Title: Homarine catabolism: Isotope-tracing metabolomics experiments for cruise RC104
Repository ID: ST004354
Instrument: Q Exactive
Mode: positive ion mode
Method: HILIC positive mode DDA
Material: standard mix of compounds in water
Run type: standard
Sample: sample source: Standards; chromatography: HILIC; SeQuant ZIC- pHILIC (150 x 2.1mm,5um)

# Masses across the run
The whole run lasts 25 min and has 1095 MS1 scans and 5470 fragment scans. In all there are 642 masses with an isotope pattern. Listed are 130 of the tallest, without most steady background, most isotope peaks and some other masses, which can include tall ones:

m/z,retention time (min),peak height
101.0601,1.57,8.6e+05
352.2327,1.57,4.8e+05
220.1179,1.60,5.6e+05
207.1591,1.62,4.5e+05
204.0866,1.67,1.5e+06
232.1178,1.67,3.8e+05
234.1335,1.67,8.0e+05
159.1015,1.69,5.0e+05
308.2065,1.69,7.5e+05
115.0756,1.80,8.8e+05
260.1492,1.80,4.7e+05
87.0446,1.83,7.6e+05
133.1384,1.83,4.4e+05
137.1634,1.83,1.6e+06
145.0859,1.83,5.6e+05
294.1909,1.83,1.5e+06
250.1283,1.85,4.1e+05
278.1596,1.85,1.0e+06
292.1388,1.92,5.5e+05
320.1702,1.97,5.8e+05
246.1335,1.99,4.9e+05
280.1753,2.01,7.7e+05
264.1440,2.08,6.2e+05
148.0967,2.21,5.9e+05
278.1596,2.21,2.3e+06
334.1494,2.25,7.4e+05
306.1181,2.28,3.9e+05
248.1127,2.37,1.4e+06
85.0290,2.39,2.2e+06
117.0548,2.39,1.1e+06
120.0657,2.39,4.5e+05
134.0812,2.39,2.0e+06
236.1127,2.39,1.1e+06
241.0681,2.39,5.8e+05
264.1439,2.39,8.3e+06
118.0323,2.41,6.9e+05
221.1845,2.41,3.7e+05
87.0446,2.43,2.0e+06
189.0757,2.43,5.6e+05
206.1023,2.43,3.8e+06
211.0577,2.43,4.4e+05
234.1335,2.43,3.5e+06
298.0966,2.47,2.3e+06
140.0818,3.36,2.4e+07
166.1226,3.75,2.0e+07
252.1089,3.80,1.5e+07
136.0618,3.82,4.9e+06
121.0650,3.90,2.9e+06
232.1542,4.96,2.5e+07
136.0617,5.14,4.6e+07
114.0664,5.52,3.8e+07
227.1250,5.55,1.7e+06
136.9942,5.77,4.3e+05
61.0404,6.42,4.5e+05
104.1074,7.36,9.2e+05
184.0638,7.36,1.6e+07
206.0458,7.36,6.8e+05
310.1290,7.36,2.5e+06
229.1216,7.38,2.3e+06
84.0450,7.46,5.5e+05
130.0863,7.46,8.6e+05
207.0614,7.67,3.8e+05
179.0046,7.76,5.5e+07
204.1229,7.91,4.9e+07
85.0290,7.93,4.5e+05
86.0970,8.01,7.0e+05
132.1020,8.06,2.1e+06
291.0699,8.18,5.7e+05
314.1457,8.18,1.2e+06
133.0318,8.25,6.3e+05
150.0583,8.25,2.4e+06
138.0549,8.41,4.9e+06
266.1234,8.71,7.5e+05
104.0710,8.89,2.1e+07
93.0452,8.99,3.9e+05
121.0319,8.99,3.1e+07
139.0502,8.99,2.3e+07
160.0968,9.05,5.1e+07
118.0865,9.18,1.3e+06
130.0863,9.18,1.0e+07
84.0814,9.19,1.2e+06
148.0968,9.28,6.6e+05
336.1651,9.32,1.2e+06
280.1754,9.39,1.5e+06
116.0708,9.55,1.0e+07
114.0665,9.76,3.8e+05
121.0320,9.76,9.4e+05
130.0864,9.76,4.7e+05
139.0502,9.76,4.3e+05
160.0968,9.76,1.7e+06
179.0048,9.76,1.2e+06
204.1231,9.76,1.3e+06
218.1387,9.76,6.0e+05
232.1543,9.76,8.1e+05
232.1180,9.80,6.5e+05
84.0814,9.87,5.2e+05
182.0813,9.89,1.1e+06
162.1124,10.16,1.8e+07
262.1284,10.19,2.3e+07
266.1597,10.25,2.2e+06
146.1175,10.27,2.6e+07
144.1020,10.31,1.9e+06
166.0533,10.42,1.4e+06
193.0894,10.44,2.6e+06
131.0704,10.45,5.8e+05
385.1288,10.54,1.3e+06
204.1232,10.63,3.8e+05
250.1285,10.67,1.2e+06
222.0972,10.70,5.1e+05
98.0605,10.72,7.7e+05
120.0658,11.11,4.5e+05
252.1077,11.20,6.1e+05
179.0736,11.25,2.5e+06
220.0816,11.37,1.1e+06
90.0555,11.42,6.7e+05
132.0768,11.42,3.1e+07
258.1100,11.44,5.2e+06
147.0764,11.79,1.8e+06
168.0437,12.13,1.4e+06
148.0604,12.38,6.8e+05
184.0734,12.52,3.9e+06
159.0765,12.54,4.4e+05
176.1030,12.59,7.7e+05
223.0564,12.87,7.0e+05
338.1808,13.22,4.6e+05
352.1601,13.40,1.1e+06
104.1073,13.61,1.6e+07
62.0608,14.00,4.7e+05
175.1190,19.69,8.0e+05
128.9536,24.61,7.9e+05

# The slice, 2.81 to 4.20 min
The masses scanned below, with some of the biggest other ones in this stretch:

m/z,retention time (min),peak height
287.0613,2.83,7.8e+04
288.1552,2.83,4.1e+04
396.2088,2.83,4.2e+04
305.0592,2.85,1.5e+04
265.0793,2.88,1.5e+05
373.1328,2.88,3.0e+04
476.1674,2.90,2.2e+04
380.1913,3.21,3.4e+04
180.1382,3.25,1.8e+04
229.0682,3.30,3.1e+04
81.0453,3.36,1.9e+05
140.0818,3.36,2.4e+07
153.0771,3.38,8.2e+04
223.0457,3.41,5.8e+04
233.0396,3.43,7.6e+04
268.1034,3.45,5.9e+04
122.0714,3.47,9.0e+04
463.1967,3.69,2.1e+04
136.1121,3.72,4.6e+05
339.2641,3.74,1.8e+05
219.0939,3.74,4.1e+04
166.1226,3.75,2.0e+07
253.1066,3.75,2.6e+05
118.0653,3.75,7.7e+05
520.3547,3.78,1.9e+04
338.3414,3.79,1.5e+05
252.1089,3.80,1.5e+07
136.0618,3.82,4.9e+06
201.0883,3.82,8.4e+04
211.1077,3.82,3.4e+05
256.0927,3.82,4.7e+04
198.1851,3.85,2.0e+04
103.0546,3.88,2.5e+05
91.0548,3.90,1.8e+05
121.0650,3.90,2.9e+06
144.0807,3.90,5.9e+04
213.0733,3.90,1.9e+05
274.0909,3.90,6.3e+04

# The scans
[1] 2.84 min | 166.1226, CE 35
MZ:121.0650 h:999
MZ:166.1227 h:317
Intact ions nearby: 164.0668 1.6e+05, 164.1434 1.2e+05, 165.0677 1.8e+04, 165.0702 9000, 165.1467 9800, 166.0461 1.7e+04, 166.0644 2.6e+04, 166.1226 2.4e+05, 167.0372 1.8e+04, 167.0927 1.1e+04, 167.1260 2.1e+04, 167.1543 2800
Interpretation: Composition C10H16NO+; not identified further. Confidence 1.00.

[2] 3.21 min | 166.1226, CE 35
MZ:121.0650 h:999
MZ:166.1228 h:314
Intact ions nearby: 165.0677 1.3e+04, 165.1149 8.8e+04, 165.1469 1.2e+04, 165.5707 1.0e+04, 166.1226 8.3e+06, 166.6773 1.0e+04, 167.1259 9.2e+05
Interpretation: Composition C10H16NO+; not identified further. Confidence 1.00.

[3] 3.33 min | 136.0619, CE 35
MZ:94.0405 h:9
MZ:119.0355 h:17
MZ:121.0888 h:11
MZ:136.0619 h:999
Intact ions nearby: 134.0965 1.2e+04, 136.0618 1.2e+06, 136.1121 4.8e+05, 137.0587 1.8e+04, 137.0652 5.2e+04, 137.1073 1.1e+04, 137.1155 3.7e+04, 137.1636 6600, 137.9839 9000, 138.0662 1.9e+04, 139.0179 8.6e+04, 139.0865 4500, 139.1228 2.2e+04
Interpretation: Composition C5H6N5+; not identified further. Confidence 0.99.

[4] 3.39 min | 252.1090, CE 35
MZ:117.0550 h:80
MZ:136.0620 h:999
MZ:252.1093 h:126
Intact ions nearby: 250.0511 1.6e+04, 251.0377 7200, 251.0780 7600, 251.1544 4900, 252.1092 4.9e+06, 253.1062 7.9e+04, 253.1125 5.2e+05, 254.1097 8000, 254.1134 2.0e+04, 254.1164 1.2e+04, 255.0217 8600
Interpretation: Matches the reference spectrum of Deoxyadenosine. Formula C10H13N5O3, ion [M+H]+, structure c1nc2c(N)ncnc2n1C1CC(O)C(CO)O1. No standard was run, so an isomer is possible.

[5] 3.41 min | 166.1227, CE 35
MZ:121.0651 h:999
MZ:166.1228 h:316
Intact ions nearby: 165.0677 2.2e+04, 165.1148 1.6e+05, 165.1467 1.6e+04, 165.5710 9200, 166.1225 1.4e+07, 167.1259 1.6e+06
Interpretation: Composition C10H16NO+; not identified further. Confidence 1.00.

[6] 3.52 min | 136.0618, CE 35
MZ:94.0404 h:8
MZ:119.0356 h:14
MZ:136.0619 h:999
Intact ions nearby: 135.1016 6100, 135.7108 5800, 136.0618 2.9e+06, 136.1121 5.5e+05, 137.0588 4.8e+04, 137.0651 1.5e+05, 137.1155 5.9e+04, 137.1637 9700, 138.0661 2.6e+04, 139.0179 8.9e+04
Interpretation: Appears at about the same time as scan 4, which has this ion among its fragments, so it may be a piece formed before the scan. From this scan alone: Composition C5H6N5+; not identified further. Confidence 1.00.

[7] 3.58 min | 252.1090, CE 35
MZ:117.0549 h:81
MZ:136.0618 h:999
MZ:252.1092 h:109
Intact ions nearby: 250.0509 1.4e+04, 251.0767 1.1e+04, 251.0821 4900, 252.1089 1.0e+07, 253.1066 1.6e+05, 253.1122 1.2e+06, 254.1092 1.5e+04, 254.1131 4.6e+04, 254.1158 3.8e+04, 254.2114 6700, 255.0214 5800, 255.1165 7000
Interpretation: Putatively Deoxyadenosine (C10H13N5O3, [M+H]+): C(O)C1OC(n2cnc3c(N)ncnc32)CC1O

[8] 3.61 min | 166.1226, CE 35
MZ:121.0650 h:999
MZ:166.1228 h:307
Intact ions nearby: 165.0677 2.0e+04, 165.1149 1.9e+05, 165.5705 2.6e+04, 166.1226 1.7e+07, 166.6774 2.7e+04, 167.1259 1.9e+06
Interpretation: Composition C10H16NO+; not identified further. Confidence 1.00.

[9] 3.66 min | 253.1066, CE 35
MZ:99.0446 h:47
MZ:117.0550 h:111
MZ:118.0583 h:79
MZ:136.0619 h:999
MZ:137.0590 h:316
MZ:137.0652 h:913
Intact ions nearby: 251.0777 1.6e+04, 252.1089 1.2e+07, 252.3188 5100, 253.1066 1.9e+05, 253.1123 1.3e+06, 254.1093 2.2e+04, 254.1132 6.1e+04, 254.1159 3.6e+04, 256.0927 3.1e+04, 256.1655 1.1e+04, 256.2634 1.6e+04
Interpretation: Small ions: 117.0550 C5H9O3+. No formula scored well. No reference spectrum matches. The spectrum may be mixed.

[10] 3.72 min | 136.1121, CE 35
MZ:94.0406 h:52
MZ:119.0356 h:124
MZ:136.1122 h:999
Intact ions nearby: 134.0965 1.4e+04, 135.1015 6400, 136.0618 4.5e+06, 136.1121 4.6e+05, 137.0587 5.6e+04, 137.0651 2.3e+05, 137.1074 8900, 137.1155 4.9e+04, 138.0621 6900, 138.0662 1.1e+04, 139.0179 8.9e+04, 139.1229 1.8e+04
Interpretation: Tentative composition C9H14N+. The spectrum may be mixed.

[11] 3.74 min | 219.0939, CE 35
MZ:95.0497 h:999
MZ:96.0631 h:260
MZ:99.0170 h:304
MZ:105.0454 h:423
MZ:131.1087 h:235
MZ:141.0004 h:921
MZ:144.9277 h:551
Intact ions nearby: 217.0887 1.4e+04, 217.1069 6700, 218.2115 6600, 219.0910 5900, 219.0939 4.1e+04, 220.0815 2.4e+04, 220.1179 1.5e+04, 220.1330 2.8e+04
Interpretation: Small ions: 105.0454 C6H5N2+. No formula scored well. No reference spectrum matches.

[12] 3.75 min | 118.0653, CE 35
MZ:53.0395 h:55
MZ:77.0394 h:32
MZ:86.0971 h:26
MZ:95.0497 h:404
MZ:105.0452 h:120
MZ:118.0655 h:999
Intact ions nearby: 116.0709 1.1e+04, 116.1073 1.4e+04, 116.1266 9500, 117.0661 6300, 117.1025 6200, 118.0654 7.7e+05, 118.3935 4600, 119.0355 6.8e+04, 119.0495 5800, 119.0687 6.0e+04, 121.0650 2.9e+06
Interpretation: Tentative composition C8H8N+.

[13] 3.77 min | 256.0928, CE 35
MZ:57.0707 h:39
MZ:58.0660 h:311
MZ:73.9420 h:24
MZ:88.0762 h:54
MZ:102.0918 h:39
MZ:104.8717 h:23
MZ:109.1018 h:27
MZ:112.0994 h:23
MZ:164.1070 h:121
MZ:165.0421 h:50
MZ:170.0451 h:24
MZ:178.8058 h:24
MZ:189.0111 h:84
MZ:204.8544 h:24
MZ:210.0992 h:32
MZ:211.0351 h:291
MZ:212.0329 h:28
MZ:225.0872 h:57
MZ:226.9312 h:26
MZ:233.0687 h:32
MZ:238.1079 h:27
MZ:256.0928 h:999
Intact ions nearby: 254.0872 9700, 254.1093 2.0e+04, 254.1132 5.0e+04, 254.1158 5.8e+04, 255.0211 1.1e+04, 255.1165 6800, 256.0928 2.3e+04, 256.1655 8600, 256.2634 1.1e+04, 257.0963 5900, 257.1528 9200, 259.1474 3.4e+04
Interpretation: Losses from the precursor: C2H7N to 211.0351. Small ions: 170.0451 C7H8NO4+, 102.0918 C5H12NO+, 88.0762 C4H10NO+. No formula scored well. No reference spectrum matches.

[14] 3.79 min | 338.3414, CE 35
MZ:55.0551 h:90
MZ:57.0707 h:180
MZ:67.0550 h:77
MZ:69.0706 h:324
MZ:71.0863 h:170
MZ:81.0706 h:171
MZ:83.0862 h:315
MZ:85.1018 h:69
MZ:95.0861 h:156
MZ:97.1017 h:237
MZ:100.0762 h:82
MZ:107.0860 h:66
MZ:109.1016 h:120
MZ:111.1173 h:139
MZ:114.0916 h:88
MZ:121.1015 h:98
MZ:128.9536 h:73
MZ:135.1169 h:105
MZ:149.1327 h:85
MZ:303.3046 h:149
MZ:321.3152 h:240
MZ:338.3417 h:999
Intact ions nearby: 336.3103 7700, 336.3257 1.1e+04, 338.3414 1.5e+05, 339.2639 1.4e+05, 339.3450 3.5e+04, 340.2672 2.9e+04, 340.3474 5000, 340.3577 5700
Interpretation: Losses from the precursor: NH3 to 321.3152, H2O + NH3 to 303.3046. Likely formula C22H43NO ([M+H]+, ion C22H44NO+). Confidence 0.94.

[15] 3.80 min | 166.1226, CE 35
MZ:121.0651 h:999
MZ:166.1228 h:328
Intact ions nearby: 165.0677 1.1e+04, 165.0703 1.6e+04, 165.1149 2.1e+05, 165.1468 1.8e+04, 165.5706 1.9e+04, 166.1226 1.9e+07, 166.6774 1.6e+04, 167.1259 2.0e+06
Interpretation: Composition C10H16NO+; not identified further. Confidence 1.00.

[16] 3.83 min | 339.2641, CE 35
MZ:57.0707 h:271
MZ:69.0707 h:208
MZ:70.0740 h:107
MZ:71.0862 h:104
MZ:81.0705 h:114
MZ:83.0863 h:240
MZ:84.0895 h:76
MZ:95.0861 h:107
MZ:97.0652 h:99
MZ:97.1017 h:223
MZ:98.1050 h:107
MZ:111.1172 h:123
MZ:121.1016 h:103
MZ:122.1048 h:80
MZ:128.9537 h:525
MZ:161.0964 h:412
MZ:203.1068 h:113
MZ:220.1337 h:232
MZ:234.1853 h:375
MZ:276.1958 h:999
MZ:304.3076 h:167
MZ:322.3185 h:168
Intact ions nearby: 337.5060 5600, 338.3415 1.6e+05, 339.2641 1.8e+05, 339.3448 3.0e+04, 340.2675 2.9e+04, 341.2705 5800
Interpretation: Small ions: 111.1172 C8H15+, 97.1017 C7H13+, 95.0861 C7H11+, 81.0705 C6H9+, 71.0862 C5H11+. No formula scored well. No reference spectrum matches.

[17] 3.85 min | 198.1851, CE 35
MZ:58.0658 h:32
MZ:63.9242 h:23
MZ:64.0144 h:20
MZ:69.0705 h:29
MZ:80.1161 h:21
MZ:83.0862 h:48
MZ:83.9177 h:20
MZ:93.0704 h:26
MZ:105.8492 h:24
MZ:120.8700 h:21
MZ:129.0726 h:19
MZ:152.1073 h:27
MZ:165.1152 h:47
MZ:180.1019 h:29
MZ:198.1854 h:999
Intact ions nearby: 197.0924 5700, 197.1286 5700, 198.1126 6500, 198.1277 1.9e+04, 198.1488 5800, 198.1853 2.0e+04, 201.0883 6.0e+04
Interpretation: Tentative composition C12H24NO+. The spectrum may be mixed.

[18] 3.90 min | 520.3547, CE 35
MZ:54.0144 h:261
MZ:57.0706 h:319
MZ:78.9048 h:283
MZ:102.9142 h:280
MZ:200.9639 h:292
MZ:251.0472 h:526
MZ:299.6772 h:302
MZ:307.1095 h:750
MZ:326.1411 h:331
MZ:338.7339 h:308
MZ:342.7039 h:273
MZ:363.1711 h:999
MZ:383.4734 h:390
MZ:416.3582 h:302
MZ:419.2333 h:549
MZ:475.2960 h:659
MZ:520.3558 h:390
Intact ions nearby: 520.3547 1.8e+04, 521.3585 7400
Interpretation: Tentative composition C30H51NO4P+. This scan alone may not settle the call.

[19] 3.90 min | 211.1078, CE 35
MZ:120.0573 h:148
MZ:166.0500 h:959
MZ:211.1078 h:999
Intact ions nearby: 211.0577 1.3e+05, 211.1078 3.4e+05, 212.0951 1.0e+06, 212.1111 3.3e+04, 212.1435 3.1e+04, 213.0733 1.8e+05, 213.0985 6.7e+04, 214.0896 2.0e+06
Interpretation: Losses from the precursor: C2H7N to 166.0500. Likely formula C10H14N2O3 ([M+H]+, ion C10H15N2O3+). Confidence 0.89.
Structure candidates for C10H14N2O3 [M+H]+, most likely first: CCNCCc1ccc(O)c([N+](=O)[O-])c1 (in silico) 11% | CN(C)CCc1ccc(O)c([N+](=O)[O-])c1 (in silico) 8% | something else 81%

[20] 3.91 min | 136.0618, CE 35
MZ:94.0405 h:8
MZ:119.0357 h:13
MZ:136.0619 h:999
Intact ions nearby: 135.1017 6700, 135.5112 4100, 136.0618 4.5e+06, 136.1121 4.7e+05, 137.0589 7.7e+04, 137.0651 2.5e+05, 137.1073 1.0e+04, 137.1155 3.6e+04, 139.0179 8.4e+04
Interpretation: This mass peaks at the same time as that of scan 4, which has this ion among its fragments, so it may be a piece formed before the scan. Going by this scan only: Composition C5H6N5+; not identified further. Confidence 1.00.

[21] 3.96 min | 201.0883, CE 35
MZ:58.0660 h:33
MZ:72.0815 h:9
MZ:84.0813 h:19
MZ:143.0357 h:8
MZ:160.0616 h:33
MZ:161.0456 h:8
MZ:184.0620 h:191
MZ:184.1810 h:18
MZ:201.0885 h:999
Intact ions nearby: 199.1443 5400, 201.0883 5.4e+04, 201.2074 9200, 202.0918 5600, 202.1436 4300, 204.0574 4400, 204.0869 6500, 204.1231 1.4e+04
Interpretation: Losses from the precursor: NH3 to 184.0620. Tentative composition C9H9N6+. Confidence 0.65.
Structure candidates for C9H8N6 [M+H]+, most likely first: CC1=Nc2nc(=N)nc3cccc(n23)N1 13% | Cc1nc(N)c2cc(C#N)c(N)nc2n1 (in silico) 4% | something else 83%

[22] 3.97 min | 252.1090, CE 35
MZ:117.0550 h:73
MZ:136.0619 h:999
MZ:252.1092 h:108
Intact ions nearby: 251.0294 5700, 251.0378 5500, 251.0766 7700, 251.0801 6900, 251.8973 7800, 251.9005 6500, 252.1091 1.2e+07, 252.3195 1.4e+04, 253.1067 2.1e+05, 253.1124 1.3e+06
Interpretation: C10H13N5O3, seen as [M+H]+. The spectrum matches Deoxyadenosine, Nc1ncnc2c1ncn2C1CC(O)C(CO)O1 (MSI level 2). No standard was run, so an isomer is possible.

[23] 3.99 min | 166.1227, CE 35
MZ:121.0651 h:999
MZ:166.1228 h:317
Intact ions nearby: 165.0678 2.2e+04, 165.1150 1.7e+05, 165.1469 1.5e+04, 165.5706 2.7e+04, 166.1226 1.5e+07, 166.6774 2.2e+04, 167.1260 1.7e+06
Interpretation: Composition C10H16NO+; not identified further. Confidence 1.00.

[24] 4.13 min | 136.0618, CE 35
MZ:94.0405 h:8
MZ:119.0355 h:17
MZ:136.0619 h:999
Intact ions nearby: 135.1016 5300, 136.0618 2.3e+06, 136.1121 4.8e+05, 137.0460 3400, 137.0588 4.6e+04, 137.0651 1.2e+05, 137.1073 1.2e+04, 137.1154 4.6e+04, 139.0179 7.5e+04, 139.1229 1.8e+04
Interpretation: This mass peaks at the same time as that of scan 4, whose fragments include this mass, so it may be a piece formed before the scan. From this scan alone: Composition C5H6N5+; not identified further. Confidence 1.00.

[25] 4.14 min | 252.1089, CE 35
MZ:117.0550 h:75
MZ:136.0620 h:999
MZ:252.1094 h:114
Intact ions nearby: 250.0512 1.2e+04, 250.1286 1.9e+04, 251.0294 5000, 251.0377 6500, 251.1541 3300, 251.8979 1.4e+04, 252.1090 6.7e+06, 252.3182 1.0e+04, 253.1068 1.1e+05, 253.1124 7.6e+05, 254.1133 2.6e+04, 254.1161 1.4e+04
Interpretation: Neutral formula C10H13N5O3 ([M+H]+); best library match Deoxyadenosine, SMILES O1C(CO)C(O)CC1n1cnc2c(N)ncnc21. Stereochemistry is not determined.

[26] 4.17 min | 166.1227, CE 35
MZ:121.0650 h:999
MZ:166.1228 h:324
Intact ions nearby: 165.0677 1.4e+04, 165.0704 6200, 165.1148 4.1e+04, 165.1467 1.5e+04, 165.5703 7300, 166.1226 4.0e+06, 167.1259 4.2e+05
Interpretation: Composition C10H16NO+; not identified further. Confidence 1.00.

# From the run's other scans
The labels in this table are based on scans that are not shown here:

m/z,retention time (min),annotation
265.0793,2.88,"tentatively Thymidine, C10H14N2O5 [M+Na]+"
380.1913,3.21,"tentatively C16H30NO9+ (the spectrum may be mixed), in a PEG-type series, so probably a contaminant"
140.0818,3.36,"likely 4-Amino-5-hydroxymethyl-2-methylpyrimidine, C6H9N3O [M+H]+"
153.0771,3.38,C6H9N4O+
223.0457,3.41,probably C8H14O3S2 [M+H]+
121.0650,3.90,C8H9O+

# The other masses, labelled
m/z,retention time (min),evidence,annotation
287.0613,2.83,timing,probably [M+2Na-H]+ of the molecule that gives 265.0793 (tentatively Thymidine)
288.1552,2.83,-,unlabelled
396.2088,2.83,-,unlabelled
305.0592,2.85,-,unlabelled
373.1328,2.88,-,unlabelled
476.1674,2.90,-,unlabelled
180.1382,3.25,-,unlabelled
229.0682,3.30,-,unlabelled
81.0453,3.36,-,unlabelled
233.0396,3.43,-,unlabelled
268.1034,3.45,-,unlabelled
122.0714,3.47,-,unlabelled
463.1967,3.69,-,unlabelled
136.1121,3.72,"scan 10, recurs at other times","tentatively C9H14N+ (the spectrum may be mixed) (perhaps background, or a peak's tail)"
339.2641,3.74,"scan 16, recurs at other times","unlabelled (perhaps background, or a peak's tail)"
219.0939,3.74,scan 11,unlabelled
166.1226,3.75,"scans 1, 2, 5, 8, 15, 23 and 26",C10H16NO+
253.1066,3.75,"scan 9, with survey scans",probably an isotope peak of 252.1089
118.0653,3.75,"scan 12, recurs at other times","tentatively C8H8N+ (perhaps background, or a peak's tail)"
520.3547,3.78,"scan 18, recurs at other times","tentatively C30H51NO4P+ (perhaps background, or a peak's tail)"
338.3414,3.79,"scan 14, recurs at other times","probably C22H43NO [M+H]+ (perhaps background, or a peak's tail)"
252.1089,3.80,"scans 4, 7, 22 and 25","putatively Deoxyadenosine, C10H13N5O3 [M+H]+"
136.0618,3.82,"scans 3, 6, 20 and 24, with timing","C5H6N5+, probably an in-source fragment of the molecule that gives 252.1089 (putatively Deoxyadenosine)"
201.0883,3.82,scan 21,tentatively C9H9N6+
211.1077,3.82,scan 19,probably C10H14N2O3 [M+H]+
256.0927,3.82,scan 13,unlabelled
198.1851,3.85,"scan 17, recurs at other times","tentatively C12H24NO+ (the spectrum may be mixed) (perhaps background, or a peak's tail)"
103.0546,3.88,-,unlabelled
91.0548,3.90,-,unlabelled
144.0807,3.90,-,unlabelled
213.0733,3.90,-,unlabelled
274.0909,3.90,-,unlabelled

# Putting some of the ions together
- At 2.88 min, 2 masses probably come from one molecule, tentatively Thymidine (C10H14N2O5): 265.0793 [M+Na]+ and 287.0613 [M+2Na-H]+.
- At 3.80 min, 2 masses probably come from one molecule, putatively Deoxyadenosine (C10H13N5O3): 252.1089 [M+H]+ and 136.0618 fragment.